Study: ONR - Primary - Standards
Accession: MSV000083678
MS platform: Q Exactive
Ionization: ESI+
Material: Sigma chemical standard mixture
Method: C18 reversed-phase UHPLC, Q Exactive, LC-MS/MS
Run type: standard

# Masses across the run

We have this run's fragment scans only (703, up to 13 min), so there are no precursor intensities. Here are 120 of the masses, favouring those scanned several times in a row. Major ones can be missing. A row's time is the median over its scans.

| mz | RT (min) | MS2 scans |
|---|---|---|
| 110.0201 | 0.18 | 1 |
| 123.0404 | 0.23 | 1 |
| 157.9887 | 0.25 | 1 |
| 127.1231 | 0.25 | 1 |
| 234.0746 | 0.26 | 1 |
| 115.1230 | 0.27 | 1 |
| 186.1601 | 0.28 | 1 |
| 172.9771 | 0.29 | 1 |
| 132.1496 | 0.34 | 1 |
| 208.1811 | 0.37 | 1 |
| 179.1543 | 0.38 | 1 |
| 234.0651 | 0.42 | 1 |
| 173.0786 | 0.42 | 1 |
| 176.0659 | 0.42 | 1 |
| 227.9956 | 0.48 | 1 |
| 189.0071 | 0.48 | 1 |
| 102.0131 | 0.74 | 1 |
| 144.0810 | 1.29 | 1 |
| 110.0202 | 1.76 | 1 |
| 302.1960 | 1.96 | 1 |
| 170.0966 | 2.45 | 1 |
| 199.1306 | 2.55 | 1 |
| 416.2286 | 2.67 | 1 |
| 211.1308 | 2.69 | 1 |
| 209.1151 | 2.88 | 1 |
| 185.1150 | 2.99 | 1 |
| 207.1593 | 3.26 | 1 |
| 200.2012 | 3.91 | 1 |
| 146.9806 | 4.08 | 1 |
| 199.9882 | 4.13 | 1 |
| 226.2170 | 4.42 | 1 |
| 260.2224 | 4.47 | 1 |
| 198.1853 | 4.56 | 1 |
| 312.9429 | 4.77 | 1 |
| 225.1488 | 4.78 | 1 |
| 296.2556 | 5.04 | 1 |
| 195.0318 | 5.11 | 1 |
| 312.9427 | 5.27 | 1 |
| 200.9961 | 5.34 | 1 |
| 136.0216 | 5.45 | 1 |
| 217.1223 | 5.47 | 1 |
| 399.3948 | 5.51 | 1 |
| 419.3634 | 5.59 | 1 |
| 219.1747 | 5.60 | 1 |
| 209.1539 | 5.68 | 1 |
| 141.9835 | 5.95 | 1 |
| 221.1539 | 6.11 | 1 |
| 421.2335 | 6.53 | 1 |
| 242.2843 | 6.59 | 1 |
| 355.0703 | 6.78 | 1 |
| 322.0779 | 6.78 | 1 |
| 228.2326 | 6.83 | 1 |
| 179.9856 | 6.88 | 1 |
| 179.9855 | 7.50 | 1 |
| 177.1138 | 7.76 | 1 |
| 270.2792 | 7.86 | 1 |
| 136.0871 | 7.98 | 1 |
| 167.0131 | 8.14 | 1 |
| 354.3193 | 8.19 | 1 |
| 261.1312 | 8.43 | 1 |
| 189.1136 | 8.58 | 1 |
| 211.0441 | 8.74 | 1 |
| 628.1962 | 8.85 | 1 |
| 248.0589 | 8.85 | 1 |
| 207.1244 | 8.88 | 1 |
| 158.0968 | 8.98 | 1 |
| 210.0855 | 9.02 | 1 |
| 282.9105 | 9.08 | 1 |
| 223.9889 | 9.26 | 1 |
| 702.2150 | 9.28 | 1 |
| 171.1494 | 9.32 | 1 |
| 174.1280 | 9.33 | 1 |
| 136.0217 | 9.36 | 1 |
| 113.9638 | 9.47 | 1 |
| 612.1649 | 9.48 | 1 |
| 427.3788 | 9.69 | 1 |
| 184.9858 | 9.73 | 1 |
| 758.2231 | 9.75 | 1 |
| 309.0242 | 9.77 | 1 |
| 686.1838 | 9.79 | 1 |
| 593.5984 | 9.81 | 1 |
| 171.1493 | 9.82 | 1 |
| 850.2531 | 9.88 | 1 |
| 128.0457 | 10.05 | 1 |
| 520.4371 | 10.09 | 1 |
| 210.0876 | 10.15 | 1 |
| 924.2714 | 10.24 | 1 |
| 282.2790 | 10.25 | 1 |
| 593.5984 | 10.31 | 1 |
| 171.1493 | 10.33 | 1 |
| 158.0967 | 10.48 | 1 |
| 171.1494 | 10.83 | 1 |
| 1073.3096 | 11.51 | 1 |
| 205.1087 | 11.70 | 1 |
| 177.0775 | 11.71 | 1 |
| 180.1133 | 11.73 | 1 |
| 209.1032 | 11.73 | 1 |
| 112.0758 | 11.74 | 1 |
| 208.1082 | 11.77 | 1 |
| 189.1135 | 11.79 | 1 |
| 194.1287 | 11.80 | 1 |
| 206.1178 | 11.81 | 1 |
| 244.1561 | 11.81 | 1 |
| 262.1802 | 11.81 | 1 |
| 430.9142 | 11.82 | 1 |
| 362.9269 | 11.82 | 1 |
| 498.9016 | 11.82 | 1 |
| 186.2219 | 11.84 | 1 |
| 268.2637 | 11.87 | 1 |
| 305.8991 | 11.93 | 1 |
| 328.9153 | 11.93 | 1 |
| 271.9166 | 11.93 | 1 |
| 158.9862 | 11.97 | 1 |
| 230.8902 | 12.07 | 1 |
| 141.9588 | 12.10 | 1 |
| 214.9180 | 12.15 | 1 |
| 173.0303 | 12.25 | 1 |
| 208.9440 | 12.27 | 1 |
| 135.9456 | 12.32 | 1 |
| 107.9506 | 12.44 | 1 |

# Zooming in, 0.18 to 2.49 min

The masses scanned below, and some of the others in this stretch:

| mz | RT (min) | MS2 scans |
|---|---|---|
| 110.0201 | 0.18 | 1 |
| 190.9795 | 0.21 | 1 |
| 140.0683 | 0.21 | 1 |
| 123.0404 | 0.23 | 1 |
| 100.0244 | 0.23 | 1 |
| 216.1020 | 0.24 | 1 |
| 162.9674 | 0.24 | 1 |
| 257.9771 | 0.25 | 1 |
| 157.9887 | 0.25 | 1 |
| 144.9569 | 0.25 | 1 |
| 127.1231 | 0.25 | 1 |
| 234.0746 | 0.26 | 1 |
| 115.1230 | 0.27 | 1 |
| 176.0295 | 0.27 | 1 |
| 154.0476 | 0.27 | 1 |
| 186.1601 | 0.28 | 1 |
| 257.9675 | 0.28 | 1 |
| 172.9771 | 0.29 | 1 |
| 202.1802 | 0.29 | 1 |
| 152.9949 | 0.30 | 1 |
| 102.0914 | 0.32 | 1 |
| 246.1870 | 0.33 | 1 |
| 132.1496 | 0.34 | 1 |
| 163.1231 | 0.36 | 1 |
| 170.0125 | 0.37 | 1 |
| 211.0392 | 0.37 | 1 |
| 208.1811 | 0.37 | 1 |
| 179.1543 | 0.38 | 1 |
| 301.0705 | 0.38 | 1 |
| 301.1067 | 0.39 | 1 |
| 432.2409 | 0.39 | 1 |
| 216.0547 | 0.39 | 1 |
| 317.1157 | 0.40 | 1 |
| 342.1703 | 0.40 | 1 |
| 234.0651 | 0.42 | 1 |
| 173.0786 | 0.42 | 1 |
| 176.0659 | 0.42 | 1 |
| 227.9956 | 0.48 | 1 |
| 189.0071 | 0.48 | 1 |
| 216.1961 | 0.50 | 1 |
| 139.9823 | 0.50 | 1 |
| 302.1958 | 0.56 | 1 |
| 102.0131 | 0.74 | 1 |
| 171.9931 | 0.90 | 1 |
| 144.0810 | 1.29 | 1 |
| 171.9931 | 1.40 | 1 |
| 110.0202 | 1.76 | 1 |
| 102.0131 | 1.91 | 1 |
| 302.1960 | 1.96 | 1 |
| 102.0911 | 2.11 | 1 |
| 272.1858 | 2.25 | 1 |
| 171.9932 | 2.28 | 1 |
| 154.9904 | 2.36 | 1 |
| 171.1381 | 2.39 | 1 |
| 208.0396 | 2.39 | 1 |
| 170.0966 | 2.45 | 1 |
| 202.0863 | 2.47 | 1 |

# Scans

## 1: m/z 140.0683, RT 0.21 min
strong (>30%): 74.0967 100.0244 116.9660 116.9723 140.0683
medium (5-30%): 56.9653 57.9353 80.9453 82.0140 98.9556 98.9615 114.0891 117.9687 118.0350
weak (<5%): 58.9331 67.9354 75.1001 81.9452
Ion formula probably C5H11NNaO2+. This ion alone may not settle the call. Much of the strong signal is not assigned to this ion.

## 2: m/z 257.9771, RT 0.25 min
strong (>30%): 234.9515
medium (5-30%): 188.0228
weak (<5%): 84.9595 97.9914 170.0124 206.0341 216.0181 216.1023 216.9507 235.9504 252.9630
Likely inorganic or metal-containing ion. (p = 0.80)

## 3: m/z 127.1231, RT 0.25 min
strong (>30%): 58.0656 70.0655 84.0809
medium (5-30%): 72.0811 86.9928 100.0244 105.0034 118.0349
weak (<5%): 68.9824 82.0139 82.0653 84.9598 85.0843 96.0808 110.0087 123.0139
Formula candidates: C7H15N2+ 0.46.

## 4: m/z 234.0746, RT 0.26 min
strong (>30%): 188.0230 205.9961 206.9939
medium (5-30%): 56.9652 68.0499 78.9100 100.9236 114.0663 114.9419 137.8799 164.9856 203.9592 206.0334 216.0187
No annotation.

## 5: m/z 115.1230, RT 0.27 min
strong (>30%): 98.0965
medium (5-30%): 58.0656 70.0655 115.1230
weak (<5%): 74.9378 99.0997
Likely formula C6H14N2 ([M+H]+, ion C6H15N2+). (p = 0.91).
Ranked candidates for C6H14N2 [M+H]+:
- 2,5-dimethylpiperazine, CC1CNC(C)CN1: 43%
- 2,6-dimethylpiperazine, CC1CNCC(C)N1: 19%
- 2,5-dimethyl-1,3-diazinane, CC1CNC(C)NC1: 4%
- none of these: 34%
Annotated peaks:
- 58.0656 C3H8N+ (C3H7N lost)
- 70.0655 C4H8N+ (C2H7N lost)
- 98.0965 C6H12N+ (NH3 lost)
- 115.1230 C6H15N2+ (precursor)

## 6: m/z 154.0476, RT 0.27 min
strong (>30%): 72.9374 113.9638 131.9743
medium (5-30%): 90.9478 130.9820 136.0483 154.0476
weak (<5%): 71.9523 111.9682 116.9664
Ion formula C5H9NNaO3+; adduct and structure open. This ion alone may not settle the call. Much of the strong signal is not assigned to this ion.

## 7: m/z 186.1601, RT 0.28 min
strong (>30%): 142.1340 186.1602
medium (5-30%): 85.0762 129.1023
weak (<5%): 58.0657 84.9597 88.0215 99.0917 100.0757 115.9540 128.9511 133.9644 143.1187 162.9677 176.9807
Likely formula C9H19N3O ([M+H]+, ion C9H20N3O+). (p = 0.77).
Ranked candidates for C9H19N3O [M+H]+:
- N-tert-butylpiperazine-2-carboxamide, CC(C)(C)NC(=O)C1CNCCN1: 17%
- none of these: 83%
Annotated peaks:
- 58.0657 C3H8N+ (C6H12N2O lost)
- 85.0762 C4H9N2+ (C5H11NO lost)
- 129.1023 C6H13N2O+ (C3H7N lost)
- 142.1340 C7H16N3+ (C2H4O lost)
- 186.1602 C9H20N3O+ (precursor)

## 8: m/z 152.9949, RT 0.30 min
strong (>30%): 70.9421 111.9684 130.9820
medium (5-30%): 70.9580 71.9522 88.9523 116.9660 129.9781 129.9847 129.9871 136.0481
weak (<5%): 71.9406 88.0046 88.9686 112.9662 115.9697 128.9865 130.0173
Likely inorganic or metal-containing ion. (p = 0.65)

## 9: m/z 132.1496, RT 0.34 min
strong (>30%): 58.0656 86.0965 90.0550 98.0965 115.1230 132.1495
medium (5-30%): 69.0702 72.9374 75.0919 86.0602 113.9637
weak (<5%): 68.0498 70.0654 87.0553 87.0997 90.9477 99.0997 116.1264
Appears at about the same time as scan 5, and the two masses fit one molecule, C6H14N2, as [M+H]+ there and [M+NH4]+ here. That would make the ion C6H18N3+.
Annotated peaks:
- 58.0656 C3H8N+ (C3H10N2 lost)
- 69.0702 C5H9+
- 70.0654 C4H8N+
- 75.0919 C3H11N2+ (C3H7N lost)
- 86.0965 C5H12N+ (CH6N2 lost)
- 115.1230 C6H15N2+ (NH3 lost)
- 132.1495 C6H18N3+ (precursor)

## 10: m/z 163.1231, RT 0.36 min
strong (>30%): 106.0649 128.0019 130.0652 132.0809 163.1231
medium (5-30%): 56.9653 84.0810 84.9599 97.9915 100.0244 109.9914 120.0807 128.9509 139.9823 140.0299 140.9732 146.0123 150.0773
[M+H]+ of C10H14N2; a weak lead is Metanicotine, CNCCC=Cc1cccnc1 or something close to it.

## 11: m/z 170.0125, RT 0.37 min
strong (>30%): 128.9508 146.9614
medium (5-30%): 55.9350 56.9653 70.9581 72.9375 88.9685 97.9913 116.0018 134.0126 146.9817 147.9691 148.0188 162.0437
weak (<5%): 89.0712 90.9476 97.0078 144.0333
Likely inorganic or metal-containing ion. (p = 0.65)

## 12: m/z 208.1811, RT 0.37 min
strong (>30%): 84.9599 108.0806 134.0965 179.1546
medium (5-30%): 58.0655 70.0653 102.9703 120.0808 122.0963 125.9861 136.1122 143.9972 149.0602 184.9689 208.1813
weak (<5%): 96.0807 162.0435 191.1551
Ion formula C12H22N3+; adduct and structure open. (p = 0.99).
Annotated peaks:
- 58.0655 C3H8N+ (C9H14N2 lost)
- 70.0653 C4H8N+ (C8H14N2 lost)
- 96.0807 C6H10N+ (C6H12N2 lost)
- 108.0806 C7H10N+ (C5H12N2 lost)
- 120.0808 C8H10N+ (C4H12N2 lost)
- 122.0963 C8H12N+ (C4H10N2 lost)
- 134.0965 C9H12N+ (C3H10N2 lost)
- 136.1122 C9H14N+ (C3H8N2 lost)
- 179.1546 C11H19N2+ (CH3N lost)
- 191.1551 C12H19N2+ (NH3 lost)
- 208.1813 C12H22N3+ (precursor)

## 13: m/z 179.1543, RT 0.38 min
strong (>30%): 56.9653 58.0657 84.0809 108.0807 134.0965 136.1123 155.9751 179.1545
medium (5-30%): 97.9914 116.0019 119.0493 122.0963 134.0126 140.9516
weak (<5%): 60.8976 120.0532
Likely formula C11H18N2 ([M+H]+, ion C11H19N2+). (p = 0.96).
Annotated peaks:
- 58.0657 C3H8N+ (C8H11N lost)
- 84.0809 C5H10N+ (C6H9N lost)
- 108.0807 C7H10N+ (C4H9N lost)
- 122.0963 C8H12N+ (C3H7N lost)
- 134.0965 C9H12N+ (C2H7N lost)
- 136.1123 C9H14N+ (C2H5N lost)
- 179.1545 C11H19N2+ (precursor)

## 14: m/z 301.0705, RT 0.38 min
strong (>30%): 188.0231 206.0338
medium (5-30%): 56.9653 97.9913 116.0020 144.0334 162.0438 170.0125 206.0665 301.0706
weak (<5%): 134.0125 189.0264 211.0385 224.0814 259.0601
Likely calcium adduct ion: CaC10H17N2O6+. (p = 0.64)

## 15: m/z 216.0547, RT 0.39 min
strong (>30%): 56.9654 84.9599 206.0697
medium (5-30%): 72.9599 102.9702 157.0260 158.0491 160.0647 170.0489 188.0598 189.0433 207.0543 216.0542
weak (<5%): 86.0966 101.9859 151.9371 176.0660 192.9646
Likely calcium adduct ion: CaC7H14NO4+. (p = 0.83)

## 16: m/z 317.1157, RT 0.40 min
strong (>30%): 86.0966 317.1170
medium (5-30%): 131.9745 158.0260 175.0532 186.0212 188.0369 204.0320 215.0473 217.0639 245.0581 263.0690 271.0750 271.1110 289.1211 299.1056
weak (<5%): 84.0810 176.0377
Likely iron adduct ion: FeC12H25N2O4+. (p = 0.84)

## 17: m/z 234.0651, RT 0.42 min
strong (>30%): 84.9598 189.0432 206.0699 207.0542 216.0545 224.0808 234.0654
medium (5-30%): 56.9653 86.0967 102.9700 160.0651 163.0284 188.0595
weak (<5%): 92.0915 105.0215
Likely calcium adduct ion: CaC7H16NO5+. (p = 0.84)

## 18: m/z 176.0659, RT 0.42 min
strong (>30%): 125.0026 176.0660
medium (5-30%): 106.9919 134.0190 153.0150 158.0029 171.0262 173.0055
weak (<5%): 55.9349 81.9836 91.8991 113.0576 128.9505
Ion formula probably C5H10N3O4+. A better scan would help confirm this.

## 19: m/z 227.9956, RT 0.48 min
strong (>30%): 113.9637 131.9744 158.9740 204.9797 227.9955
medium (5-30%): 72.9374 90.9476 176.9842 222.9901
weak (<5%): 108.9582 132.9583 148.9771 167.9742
Likely inorganic or metal-containing ion. (p = 0.80)

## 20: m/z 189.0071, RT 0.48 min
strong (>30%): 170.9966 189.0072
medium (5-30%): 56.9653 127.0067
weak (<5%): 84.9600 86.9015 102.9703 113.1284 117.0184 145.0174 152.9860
Likely calcium adduct ion: CaC5H9O5+. (p = 0.81)

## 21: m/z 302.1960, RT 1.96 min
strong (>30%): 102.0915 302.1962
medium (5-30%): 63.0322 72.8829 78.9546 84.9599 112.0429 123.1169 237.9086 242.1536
Formula candidates: C15H28NO5+ 0.41.

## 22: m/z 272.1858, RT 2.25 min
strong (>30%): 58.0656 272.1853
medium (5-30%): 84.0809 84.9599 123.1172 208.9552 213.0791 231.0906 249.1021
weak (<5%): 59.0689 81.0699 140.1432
Likely formula C14H25NO4 ([M+H]+, ion C14H26NO4+). (p = 0.99). Likely class: Fatty Acyls.
Ranked candidates for C14H25NO4 [M+H]+:
- CC1(C)CC(OC(=O)CCCC(=O)O)CC(C)(C)N1: 43%
- COC(=O)CCC(=O)OC1CC(C)(C)NC(C)(C)C1: 24%
- CC(CC(=O)OC1CC(C)(C)NC(C)(C)C1)C(=O)O: 10%
- none of these: 23%
Annotated peaks:
- 58.0656 C3H8N+
- 81.0699 C6H9+ (C8H17NO4 lost)
- 84.0809 C5H10N+ (C9H16O4 lost)
- 123.1172 C9H15+ (C5H11NO4 lost)
- 140.1432 C9H18N+ (C5H8O4 lost)
- 272.1853 C14H26NO4+ (precursor)

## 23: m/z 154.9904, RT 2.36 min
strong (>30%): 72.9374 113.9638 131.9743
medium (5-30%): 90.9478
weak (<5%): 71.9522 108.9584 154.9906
Likely inorganic or metal-containing ion. (p = 0.80)

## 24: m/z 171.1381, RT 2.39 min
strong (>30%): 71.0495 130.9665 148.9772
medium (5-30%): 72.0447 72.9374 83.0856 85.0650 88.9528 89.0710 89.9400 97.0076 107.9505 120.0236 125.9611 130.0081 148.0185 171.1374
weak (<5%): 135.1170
Ion formula C10H19O2+; adduct and structure open. Much of the strong signal is not assigned to this ion.

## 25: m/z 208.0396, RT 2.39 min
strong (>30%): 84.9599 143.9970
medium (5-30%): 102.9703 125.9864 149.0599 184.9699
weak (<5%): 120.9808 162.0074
Likely calcium adduct ion: CaC7H10N3O2+. (p = 0.80)

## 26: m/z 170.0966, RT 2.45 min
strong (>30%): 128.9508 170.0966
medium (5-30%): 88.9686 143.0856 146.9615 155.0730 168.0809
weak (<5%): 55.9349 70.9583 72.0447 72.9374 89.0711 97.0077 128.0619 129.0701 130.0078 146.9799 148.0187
Ion formula probably C12H12N+. The call may need more than this one scan.

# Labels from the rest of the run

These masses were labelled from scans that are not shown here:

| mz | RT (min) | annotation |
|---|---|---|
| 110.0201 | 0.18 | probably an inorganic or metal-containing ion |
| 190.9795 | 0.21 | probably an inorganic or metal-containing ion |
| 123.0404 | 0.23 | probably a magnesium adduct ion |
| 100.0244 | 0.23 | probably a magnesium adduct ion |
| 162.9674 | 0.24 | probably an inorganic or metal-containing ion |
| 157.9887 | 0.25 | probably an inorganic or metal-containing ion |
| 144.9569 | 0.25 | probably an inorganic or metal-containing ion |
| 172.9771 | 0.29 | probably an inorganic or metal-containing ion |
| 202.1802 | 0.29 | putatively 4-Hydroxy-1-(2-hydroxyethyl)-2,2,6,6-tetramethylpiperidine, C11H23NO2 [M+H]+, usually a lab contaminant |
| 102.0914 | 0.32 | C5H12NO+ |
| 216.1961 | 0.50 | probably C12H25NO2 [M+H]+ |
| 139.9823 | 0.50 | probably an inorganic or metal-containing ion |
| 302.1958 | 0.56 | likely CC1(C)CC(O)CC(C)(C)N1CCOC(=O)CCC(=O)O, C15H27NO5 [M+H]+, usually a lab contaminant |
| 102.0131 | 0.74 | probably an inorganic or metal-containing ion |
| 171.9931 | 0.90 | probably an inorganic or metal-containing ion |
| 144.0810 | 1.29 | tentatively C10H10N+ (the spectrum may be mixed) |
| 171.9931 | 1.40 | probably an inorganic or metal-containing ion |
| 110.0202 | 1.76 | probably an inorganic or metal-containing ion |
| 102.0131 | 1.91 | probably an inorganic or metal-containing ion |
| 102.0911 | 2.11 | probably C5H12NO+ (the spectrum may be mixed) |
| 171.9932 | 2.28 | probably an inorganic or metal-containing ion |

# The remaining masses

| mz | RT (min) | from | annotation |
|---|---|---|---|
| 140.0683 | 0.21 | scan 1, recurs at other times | tentatively C5H11NNaO2+ (the spectrum may be mixed) (perhaps background, or a peak's tail) |
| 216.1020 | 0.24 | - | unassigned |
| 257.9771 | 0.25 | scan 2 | probably an inorganic or metal-containing ion |
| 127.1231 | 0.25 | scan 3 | unassigned |
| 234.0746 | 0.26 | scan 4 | unassigned |
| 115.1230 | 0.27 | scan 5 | probably C6H14N2 [M+H]+ |
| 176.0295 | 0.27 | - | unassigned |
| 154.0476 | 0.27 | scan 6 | probably C5H9NNaO3+ (the spectrum may be mixed) |
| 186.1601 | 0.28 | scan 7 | probably C9H19N3O [M+H]+ |
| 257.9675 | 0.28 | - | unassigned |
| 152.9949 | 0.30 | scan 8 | probably an inorganic or metal-containing ion |
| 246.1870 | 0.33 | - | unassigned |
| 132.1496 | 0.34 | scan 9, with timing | probably [M+NH4]+ of the molecule that gives 115.1230 (C6H14N2) |
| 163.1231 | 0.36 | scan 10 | tentatively Metanicotine or an isomer, C10H14N2 [M+H]+ |
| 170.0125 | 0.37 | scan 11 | probably an inorganic or metal-containing ion |
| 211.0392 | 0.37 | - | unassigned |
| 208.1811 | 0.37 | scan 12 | C12H22N3+ |
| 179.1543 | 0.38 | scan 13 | probably C11H18N2 [M+H]+ |
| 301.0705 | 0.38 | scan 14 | probably a calcium adduct ion |
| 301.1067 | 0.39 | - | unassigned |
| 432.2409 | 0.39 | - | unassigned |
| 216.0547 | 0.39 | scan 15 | probably a calcium adduct ion |
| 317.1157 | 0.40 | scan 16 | probably an iron adduct ion |
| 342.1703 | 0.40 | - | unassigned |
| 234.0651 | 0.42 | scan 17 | probably a calcium adduct ion |
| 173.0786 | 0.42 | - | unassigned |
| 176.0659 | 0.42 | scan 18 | tentatively C5H10N3O4+ |
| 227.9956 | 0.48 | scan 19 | probably an inorganic or metal-containing ion |
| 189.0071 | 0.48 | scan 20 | probably a calcium adduct ion |
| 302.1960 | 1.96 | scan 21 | unassigned |
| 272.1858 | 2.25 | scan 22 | probably C14H25NO4 [M+H]+ |
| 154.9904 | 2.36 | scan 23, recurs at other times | probably an inorganic or metal-containing ion (perhaps background, or a peak's tail) |
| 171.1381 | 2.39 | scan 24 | probably C10H19O2+ (the spectrum may be mixed) |
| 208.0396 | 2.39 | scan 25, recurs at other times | probably a calcium adduct ion (perhaps background, or a peak's tail) |
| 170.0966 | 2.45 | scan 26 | tentatively C12H12N+ |
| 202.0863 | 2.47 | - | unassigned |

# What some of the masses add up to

- At 0.27 min, 2 masses probably come from one molecule, C6H14N2: 115.1230 [M+H]+ and 132.1496 [M+NH4]+.